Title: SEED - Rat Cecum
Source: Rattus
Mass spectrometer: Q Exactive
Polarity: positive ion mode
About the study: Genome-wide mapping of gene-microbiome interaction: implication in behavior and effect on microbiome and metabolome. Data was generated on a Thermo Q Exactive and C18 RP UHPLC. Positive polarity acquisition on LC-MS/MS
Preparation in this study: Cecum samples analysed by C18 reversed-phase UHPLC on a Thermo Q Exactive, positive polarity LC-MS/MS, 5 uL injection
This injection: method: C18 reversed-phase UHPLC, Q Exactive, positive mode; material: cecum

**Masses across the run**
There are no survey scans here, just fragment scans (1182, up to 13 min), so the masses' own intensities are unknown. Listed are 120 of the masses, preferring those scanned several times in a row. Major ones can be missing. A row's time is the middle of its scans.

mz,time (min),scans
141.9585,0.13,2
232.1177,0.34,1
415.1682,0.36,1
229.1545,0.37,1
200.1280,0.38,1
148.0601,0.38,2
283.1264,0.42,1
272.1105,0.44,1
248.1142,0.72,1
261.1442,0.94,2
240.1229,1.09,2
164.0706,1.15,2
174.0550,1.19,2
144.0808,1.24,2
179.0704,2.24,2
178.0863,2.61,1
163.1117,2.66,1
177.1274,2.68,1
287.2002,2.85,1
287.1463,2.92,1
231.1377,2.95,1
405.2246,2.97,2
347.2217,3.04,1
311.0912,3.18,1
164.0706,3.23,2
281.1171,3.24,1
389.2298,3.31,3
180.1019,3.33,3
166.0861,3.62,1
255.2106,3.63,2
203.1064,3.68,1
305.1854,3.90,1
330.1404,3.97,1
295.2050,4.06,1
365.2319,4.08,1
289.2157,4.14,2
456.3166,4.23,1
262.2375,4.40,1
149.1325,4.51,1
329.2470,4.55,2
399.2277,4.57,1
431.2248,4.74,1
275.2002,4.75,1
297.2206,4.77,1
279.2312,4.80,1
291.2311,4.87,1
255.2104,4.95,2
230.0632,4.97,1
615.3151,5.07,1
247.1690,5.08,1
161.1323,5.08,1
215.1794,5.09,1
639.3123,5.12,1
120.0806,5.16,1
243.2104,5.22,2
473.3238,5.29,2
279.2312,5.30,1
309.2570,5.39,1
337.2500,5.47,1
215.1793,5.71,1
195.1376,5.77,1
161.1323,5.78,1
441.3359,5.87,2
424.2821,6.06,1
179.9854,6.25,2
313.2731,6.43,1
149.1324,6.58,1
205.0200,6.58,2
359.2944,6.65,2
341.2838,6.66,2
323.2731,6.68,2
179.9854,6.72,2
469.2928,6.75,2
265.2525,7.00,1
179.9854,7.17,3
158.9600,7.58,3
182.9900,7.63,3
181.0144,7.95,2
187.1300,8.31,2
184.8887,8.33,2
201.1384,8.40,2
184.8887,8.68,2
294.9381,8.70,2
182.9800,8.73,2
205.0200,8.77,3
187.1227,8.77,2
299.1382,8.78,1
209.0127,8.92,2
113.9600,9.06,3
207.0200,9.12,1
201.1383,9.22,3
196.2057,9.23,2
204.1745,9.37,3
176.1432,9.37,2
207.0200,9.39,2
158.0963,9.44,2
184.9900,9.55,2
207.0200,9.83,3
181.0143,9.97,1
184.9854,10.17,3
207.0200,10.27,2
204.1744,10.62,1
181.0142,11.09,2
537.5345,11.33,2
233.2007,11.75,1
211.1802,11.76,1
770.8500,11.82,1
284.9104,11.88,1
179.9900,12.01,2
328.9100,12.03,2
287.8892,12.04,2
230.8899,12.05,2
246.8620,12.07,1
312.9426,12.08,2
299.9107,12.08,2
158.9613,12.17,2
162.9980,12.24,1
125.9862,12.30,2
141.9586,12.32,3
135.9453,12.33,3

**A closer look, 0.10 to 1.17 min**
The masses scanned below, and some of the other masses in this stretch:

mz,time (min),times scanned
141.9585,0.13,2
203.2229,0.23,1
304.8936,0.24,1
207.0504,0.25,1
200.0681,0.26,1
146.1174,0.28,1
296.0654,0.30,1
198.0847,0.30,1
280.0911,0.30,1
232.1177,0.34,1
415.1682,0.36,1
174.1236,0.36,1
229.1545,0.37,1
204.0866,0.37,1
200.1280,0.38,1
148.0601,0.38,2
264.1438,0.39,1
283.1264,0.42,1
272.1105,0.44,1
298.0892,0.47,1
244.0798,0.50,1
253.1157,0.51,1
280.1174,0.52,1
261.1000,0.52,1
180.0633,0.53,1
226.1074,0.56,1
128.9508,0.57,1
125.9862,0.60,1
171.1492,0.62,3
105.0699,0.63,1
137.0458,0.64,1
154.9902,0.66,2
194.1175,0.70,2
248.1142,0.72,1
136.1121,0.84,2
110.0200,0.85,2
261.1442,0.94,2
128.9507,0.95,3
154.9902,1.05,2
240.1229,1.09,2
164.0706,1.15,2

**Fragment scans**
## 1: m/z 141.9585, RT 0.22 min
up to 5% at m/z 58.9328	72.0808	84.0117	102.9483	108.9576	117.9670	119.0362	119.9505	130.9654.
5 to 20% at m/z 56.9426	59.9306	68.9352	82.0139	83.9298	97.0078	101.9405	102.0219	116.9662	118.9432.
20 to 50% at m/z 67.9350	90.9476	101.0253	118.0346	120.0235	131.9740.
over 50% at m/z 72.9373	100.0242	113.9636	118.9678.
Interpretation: Reads as inorganic or metal-containing ion.

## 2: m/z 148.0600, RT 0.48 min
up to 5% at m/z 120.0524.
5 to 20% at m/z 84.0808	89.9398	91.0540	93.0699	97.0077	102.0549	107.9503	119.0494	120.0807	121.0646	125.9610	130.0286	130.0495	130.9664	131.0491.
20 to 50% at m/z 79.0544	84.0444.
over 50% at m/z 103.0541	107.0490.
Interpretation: Ion formula C5H10NO4+; adduct and structure open. Much of the strong signal is not assigned to this ion.

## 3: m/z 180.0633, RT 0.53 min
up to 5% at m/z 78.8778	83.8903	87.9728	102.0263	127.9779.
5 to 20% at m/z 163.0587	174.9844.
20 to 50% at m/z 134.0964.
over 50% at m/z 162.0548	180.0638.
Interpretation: Tentative composition C7H11NNaO3+. This ion alone may not settle the call.

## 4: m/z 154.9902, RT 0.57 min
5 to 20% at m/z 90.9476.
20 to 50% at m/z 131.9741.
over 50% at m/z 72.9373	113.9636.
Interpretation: Reads as inorganic or metal-containing ion.

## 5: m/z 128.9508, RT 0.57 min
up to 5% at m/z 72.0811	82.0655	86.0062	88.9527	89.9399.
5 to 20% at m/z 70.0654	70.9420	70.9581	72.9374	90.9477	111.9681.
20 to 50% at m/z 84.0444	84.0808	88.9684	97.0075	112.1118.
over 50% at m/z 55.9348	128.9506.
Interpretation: Reads as inorganic or metal-containing ion.

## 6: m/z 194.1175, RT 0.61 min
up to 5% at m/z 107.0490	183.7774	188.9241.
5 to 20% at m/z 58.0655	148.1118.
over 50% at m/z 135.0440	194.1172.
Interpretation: [M]+ of C11H16NO2; best candidate, uncertain: (4-carboxyphenyl)methyl-trimethylazanium, C[N+](C)(C)Cc1ccc(C(=O)O)cc1.
Peaks:
  58.0655 C3H8N+
  107.0490 C7H7O+
  135.0440 C8H7O2+
  148.1118 C10H14N+
  194.1172 C11H16NO2+ (precursor)
Structure candidates for C11H16NO2 [M]+, most likely first:
  (4-carboxyphenyl)methyl-trimethylazanium, C[N+](C)(C)Cc1ccc(C(=O)O)cc1 (0.57)
  (3-carboxyphenyl)methyl-trimethylazanium, C[N+](C)(C)Cc1cccc(C(=O)O)c1 (0.06)
  none of these (0.37)

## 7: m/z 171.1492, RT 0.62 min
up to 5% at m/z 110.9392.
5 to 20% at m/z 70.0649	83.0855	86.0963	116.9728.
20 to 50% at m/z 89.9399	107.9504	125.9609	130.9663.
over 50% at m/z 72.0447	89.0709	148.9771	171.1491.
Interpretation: [M+H]+ of C9H18N2O; best candidate, uncertain: 3-Cyclohexyl-1,1-dimethylurea, CN(C)C(=O)NC1CCCCC1.

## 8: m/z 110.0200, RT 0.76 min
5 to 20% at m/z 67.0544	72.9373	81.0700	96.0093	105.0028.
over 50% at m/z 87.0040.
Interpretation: Reads as inorganic or metal-containing ion. This scan alone may not settle the call.

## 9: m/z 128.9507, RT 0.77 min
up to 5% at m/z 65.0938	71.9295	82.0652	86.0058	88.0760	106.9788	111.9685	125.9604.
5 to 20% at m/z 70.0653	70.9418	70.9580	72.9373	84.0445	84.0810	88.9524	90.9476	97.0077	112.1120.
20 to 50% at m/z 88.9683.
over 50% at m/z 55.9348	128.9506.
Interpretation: Reads as inorganic or metal-containing ion.

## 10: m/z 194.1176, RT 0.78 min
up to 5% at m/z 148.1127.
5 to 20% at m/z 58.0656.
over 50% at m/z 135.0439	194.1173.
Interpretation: [M]+ of C11H16NO2; best candidate, uncertain: (4-carboxyphenyl)methyl-trimethylazanium, C[N+](C)(C)Cc1ccc(C(=O)O)cc1.
Peaks:
  58.0656 C3H8N+
  135.0439 C8H7O2+
  194.1173 C11H16NO2+ (precursor)
Structure candidates for C11H16NO2 [M]+, most likely first:
  (4-carboxyphenyl)methyl-trimethylazanium, C[N+](C)(C)Cc1ccc(C(=O)O)cc1 (0.58)
  (3-carboxyphenyl)methyl-trimethylazanium, C[N+](C)(C)Cc1cccc(C(=O)O)c1 (0.06)
  none of these (0.36)

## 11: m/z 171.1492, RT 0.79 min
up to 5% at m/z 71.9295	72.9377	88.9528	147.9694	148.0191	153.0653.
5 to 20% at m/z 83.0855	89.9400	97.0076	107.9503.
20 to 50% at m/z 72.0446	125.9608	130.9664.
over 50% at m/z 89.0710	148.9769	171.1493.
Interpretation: Tentative composition C9H19N2O+. Much of the strong signal is not assigned to this ion.

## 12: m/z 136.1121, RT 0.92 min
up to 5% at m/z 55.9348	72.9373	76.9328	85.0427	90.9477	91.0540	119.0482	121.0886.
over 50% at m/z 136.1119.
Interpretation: Ion formula C9H14N+; adduct and structure open.

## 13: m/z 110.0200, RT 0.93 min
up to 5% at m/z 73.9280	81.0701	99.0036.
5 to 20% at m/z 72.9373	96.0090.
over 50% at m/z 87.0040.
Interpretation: Reads as inorganic or metal-containing ion. This scan alone may not settle the call.

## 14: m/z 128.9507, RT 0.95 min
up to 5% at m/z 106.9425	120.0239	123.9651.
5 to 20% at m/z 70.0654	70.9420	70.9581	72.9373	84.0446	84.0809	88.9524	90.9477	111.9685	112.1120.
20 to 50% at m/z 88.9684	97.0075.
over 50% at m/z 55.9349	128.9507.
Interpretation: Reads as inorganic or metal-containing ion.

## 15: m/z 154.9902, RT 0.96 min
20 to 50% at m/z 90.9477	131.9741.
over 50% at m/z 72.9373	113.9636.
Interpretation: Reads as inorganic or metal-containing ion.

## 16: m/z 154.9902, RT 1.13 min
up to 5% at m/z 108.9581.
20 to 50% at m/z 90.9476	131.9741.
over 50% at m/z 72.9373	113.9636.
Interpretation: Reads as inorganic or metal-containing ion.

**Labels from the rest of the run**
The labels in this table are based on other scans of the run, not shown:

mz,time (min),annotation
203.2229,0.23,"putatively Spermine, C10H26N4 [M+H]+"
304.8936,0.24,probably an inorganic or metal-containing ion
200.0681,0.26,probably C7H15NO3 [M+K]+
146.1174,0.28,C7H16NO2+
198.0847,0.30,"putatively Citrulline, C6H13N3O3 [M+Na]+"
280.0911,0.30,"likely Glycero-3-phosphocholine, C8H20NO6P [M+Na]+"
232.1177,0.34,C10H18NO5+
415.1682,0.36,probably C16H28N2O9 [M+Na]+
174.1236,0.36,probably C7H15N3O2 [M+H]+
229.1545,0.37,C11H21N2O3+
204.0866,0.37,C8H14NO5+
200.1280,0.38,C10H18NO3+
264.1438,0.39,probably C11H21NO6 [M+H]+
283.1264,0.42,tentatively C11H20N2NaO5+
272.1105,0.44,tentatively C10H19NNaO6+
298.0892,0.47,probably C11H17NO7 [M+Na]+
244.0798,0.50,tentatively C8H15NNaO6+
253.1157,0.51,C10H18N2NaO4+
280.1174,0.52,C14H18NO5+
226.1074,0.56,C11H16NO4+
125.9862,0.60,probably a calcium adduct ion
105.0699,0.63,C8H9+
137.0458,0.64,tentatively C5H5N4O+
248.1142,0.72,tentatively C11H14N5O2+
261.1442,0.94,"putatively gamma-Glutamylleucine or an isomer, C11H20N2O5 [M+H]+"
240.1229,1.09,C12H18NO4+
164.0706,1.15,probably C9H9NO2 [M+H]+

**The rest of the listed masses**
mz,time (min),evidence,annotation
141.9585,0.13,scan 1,probably an inorganic or metal-containing ion
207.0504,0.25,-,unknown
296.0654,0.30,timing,probably [M+K]+ of the molecule that gives 280.0911 (likely Glycero-3-phosphocholine)
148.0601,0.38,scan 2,probably C5H10NO4+ (the spectrum may be mixed)
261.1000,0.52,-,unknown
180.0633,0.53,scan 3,tentatively C7H11NNaO3+
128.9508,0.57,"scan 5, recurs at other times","probably an inorganic or metal-containing ion (perhaps background, or a peak's tail)"
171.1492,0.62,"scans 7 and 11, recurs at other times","tentatively 3-Cyclohexyl-1,1-dimethylurea, C9H18N2O [M+H]+ (perhaps background, or a peak's tail)"
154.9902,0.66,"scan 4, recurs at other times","probably an inorganic or metal-containing ion (perhaps background, or a peak's tail)"
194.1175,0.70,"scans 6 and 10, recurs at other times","tentatively (4-carboxyphenyl)methyl-trimethylazanium, C11H16NO2 [M]+, usually a lab contaminant (perhaps background, or a peak's tail)"
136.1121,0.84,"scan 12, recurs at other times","probably C9H14N+ (perhaps background, or a peak's tail)"
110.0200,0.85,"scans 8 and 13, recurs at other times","probably an inorganic or metal-containing ion (perhaps background, or a peak's tail)"
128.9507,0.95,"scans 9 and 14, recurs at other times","probably an inorganic or metal-containing ion (perhaps background, or a peak's tail)"
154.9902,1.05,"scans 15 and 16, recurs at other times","probably an inorganic or metal-containing ion (perhaps background, or a peak's tail)"

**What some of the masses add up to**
- At 0.30 min, 2 masses probably come from one molecule, likely Glycero-3-phosphocholine (C8H20NO6P): 280.0911 [M+Na]+ and 296.0654 [M+K]+.